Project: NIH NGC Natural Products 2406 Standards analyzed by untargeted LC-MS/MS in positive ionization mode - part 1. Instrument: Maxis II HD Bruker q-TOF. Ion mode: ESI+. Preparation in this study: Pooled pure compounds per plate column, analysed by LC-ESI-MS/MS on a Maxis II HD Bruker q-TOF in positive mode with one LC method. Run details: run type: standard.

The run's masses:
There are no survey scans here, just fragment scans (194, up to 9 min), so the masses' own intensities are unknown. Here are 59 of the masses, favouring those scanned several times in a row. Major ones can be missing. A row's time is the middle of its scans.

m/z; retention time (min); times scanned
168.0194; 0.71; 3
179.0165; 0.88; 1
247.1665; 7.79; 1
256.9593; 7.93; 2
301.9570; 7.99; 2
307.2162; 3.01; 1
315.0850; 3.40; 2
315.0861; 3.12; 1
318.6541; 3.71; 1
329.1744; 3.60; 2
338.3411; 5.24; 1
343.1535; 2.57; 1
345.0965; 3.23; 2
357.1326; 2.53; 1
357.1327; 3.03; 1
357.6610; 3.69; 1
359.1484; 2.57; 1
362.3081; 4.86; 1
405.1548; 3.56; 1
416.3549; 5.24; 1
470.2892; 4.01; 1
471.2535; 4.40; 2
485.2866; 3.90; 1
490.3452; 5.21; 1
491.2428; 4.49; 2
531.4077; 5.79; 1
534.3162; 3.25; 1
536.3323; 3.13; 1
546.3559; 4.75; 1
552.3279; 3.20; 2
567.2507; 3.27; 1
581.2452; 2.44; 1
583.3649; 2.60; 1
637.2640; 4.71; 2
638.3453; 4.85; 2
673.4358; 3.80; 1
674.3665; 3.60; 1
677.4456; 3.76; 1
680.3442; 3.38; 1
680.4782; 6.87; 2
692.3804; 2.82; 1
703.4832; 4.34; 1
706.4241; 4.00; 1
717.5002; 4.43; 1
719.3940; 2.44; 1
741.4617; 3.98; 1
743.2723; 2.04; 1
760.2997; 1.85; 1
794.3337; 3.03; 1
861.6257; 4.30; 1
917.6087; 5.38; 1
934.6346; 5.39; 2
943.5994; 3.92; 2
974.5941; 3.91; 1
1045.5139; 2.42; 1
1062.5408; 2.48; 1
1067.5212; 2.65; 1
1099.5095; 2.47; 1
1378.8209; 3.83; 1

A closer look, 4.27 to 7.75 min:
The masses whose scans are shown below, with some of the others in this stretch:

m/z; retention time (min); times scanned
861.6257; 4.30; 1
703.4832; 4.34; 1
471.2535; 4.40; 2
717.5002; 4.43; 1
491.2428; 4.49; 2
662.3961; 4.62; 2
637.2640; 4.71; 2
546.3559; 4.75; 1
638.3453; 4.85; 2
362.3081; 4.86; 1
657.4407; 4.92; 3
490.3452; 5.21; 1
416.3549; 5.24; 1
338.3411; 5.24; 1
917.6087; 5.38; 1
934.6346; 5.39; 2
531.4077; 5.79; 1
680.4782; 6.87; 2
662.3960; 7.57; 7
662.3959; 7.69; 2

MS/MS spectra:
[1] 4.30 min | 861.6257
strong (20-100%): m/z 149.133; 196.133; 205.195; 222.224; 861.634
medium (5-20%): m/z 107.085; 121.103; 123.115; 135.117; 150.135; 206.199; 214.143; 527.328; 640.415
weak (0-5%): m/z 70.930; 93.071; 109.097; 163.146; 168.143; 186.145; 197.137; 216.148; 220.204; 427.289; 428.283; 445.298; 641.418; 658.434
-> Small ions: 149.133 C11H17+, 135.117 C10H15+, 107.085 C8H11+. No confident formula. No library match.

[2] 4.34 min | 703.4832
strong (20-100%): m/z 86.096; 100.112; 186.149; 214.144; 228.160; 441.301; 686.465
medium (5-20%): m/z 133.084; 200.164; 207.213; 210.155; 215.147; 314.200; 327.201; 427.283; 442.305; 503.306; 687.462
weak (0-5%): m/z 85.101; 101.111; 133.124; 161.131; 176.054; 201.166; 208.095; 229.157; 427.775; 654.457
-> Small ions: 100.112 C6H14N+, 86.096 C5H12N+. No confident formula. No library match.

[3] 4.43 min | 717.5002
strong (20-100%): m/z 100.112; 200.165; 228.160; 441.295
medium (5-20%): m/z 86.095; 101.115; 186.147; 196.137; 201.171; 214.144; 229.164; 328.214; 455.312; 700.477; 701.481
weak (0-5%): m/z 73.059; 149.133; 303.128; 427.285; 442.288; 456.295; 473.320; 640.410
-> Losses from the precursor: NH3 to 700.477. Small ions: 100.112 C6H14N+. No confident formula. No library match.

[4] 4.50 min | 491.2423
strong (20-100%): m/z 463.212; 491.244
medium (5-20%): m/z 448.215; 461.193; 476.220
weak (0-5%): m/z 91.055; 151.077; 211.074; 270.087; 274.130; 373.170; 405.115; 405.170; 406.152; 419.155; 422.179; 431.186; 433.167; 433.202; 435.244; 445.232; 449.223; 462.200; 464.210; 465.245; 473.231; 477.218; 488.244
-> Tentative composition C30H35O6+. A better scan would help confirm this.

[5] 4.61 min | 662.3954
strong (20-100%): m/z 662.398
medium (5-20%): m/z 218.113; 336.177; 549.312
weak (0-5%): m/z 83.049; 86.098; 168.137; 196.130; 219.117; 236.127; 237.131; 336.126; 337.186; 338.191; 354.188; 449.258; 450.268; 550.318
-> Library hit: Enniatin B; C33H57N3O9; [M+Na]+; CC(C)C1OC(=O)C(C(C)C)N(C)C(=O)C(C(C)C)OC(=O)C(C(C)C)N(C)C(=O)C(C(C)C)OC(=O)C(C(C)C)N(C)C1=O. Class: Peptidomimetics.
Peak formulas, by exact mass: 168.137: C10H18NO+; 196.130: C9H19NNaO2+; 218.113: C8H16N3O4+; 236.127: C13H18NO3+; 337.186: C15H29O8+; 354.188: C16H29NNaO6+; 549.312: C27H46N2NaO8+; 662.398: precursor

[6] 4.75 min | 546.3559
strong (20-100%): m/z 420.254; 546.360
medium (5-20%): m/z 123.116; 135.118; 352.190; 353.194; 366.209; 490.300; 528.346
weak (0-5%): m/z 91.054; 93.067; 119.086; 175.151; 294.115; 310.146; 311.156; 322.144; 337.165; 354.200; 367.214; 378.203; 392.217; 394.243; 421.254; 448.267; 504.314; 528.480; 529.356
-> Losses from the precursor: H2O to 528.346. Small ions: 123.116 C9H15+, 91.054 C7H7+. No confident formula. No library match.

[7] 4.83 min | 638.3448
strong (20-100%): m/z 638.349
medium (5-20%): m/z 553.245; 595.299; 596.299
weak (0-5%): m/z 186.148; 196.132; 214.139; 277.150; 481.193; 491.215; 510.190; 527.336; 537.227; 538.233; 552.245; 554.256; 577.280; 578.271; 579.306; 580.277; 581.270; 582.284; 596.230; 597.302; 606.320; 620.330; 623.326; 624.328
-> Tentative composition C40H48NO6+. This ion alone may not settle the call.

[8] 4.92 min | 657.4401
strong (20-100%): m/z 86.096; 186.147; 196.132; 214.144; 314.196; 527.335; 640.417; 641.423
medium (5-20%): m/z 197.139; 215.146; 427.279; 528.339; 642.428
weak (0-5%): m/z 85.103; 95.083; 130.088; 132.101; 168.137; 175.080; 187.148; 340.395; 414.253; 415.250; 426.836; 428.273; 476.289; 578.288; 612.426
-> Level 2: Enniatin B | C33H57N3O9 | [M+NH4]+ | CC(C)C1OC(=O)C(C(C)C)N(C)C(=O)C(C(C)C)OC(=O)C(C(C)C)N(C)C(=O)C(C(C)C)OC(=O)C(C(C)C)N(C)C1=O A positional isomer or stereoisomer could give the same spectrum. Belongs to Peptidomimetics.
Peak formulas, by exact mass: 86.096: C5H12N+; 168.137: C10H18NO+; 196.132: C11H18NO2+; 214.144: C11H20NO3+; 314.196: C16H28NO5+; 427.279: C22H39N2O6+; 640.417: C33H58N3O9+ (NH3 lost)

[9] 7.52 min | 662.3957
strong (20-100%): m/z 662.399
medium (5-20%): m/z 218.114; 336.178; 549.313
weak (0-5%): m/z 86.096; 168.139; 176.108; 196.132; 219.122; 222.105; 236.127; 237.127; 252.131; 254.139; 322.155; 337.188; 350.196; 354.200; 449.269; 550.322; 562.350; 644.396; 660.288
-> [M+Na]+ of Enniatin B (C33H57N3O9); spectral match. CC(C)C1OC(=O)C(C(C)C)N(C)C(=O)C(C(C)C)OC(=O)C(C(C)C)N(C)C(=O)C(C(C)C)OC(=O)C(C(C)C)N(C)C1=O. Compound class: Peptidomimetics.
Peak formulas, by exact mass: 86.096: C5H12N+; 196.132: C11H18NO2+; 219.122: C10H19O5+; 236.127: C13H18NO3+; 336.178: C16H27NNaO5+; 337.188: C19H26N2NaO2+; 549.313: C27H46N2NaO8+; 550.322: C27H47N2NaO8+•; 662.399: precursor

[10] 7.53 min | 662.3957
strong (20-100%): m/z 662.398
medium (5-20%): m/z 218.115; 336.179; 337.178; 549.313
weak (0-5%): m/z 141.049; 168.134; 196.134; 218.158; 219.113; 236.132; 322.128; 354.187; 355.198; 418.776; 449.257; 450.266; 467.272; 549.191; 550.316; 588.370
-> Level 2: Enniatin B | C33H57N3O9 | [M+Na]+ | CC(C)C1OC(=O)C(C(C)C)N(C)C(=O)C(C(C)C)OC(=O)C(C(C)C)N(C)C(=O)C(C(C)C)OC(=O)C(C(C)C)N(C)C1=O. (Organic acids and derivatives / Peptidomimetics).
Peak formulas, by exact mass: 141.049: C2H9N2O5+; 218.115: C11H17NNaO2+; 336.179: C18H26NO5+; 354.187: C13H28N3O8+; 549.313: C27H46N2NaO8+; 662.398: precursor

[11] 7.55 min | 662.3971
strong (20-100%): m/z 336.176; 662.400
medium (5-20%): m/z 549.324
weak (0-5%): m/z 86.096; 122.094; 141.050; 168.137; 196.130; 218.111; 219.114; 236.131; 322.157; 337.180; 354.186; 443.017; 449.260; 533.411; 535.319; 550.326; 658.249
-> C33H57N3O9, seen as [M+Na]+. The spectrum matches Enniatin B, CC(C)C1OC(=O)C(C(C)C)N(C)C(=O)C(C(C)C)OC(=O)C(C(C)C)N(C)C(=O)C(C(C)C)OC(=O)C(C(C)C)N(C)C1=O (MSI level 2). Compound class: Organic acids and derivatives > Peptidomimetics.
Peak formulas, by exact mass: 86.096: C5H12N+; 141.050: C2H9N2O5+; 196.130: C9H19NNaO2+; 218.111: C6H17N3NaO4+; 336.176: C13H26N3O7+; 354.186: C13H28N3O8+; 449.260: C22H38N2NaO6+; 662.400: precursor

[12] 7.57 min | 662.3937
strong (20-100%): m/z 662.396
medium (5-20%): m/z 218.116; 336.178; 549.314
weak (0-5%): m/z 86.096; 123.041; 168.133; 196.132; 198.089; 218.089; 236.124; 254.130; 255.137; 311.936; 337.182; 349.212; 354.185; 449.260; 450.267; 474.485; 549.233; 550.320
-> C33H57N3O9, seen as [M+Na]+. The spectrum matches Enniatin B, CC(C)C1OC(=O)C(C(C)C)N(C)C(=O)C(C(C)C)OC(=O)C(C(C)C)N(C)C(=O)C(C(C)C)OC(=O)C(C(C)C)N(C)C1=O (MSI level 2). A positional isomer or stereoisomer could give the same spectrum. Belongs to Organic acids and derivatives > Peptidomimetics.
Peak formulas, by exact mass: 86.096: C5H12N+; 236.124: C8H18N3O5+; 336.178: C16H27NNaO5+; 449.260: C22H38N2NaO6+; 662.396: precursor

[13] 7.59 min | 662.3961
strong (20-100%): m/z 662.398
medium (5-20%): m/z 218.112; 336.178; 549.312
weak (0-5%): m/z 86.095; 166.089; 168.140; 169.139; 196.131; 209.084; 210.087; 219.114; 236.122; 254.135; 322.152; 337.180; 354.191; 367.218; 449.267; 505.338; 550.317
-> Neutral formula C33H57N3O9 ([M+Na]+); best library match Enniatin B, SMILES CC(C)C1OC(=O)C(C(C)C)N(C)C(=O)C(C(C)C)OC(=O)C(C(C)C)N(C)C(=O)C(C(C)C)OC(=O)C(C(C)C)N(C)C1=O. Class: Organic acids and derivatives / Peptidomimetics.
Peak formulas, by exact mass: 196.131: C9H19NNaO2+; 218.112: C8H16N3O4+; 336.178: C16H27NNaO5+; 354.191: C18H28NO6+; 549.312: C27H46N2NaO8+; 662.398: precursor

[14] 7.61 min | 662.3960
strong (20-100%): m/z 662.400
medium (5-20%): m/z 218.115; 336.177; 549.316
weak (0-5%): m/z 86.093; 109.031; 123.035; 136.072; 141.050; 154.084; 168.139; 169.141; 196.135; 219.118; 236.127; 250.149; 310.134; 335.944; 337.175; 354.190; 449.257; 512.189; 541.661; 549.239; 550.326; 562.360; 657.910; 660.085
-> Formula C33H57N3O9, ion [M+Na]+. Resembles Enniatin B (CC(C)C1OC(=O)C(C(C)C)N(C)C(=O)C(C(C)C)OC(=O)C(C(C)C)N(C)C(=O)C(C(C)C)OC(=O)C(C(C)C)N(C)C1=O) but not peak for peak; possibly an isomer. (Organic acids and derivatives > Peptidomimetics).
Peak formulas, by exact mass: 141.050: C2H9N2O5+; 168.139: C10H18NO+; 218.115: C11H17NNaO2+; 236.127: C13H18NO3+; 336.177: C16H27NNaO5+; 354.190: C18H28NO6+; 662.400: precursor

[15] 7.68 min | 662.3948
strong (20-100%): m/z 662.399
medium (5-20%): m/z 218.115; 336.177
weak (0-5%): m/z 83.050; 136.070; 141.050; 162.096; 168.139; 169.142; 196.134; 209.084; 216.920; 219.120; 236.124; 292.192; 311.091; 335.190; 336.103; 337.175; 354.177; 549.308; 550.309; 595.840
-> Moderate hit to Enniatin B, CC(C)C1OC(=O)C(C(C)C)N(C)C(=O)C(C(C)C)OC(=O)C(C(C)C)N(C)C(=O)C(C(C)C)OC(=O)C(C(C)C)N(C)C1=O; C33H57N3O9 as [M+Na]+. The formula is firmer than the structure. Compound class: Peptidomimetics.
Peak formulas, by exact mass: 141.050: C2H9N2O5+; 196.134: C11H18NO2+; 218.115: C11H17NNaO2+; 236.124: C8H18N3O5+; 662.399: precursor

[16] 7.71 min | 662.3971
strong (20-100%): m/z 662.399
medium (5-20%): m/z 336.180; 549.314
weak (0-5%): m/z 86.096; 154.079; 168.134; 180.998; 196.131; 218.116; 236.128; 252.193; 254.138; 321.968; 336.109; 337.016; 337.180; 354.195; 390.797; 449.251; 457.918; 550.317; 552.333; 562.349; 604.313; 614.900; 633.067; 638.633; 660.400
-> C33H57N3O9, [M+Na]+: Enniatin B or an isomer (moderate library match). CC(C)C1OC(=O)C(C(C)C)N(C)C(=O)C(C(C)C)OC(=O)C(C(C)C)N(C)C(=O)C(C(C)C)OC(=O)C(C(C)C)N(C)C1=O. Class: Organic acids and derivatives > Peptidomimetics.
Peak formulas, by exact mass: 86.096: C5H12N+; 218.116: C13H16NO2+; 236.128: C13H18NO3+; 254.138: C13H20NO4+; 336.180: C18H26NO5+; 662.399: precursor

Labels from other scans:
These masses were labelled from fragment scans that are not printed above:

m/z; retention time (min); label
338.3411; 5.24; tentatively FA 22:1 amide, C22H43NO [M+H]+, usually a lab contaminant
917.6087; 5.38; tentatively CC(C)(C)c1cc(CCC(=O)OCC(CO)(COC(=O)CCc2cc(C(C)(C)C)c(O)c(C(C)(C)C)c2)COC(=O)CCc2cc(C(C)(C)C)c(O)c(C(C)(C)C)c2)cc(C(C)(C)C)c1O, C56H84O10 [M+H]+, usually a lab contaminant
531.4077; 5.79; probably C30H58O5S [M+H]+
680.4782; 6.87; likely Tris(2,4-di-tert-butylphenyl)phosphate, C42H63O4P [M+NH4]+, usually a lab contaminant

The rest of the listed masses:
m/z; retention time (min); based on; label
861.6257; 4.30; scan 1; unknown
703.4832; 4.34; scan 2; unknown
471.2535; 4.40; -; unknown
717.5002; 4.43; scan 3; unknown
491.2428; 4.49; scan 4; tentatively C30H35O6+
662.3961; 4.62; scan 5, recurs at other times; putatively Enniatin B, C33H57N3O9 [M+Na]+ (perhaps background, or a peak's tail)
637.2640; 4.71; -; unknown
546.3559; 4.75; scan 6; unknown
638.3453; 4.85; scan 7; tentatively C40H48NO6+
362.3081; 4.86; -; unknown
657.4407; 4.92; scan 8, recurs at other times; putatively Enniatin B, C33H57N3O9 [M+NH4]+ (perhaps background, or a peak's tail)
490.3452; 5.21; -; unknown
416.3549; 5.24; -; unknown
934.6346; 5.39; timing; probably [M+NH4]+ of the molecule that gives 917.6087 (C56H84O10), usually a lab contaminant
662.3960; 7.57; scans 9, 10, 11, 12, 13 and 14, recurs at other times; putatively Enniatin B, C33H57N3O9 [M+Na]+ (perhaps background, or a peak's tail)
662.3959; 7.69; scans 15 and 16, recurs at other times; tentatively Enniatin B or an isomer, C33H57N3O9 [M+Na]+ (perhaps background, or a peak's tail)

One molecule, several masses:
- At 5.38 min, 2 masses probably come from one molecule, tentatively CC(C)(C)c1cc(CCC(=O)OCC(CO)(COC(=O)CCc2cc(C(C)(C)C)c(O)c(C(C)(C)C)c2)COC(=O)CCc2cc(C(C)(C)C)c(O)c(C(C)(C)C)c2)cc(C(C)(C)C)c1O (C56H84O10), usually a lab contaminant: 917.6087 [M+H]+ and 934.6346 [M+NH4]+.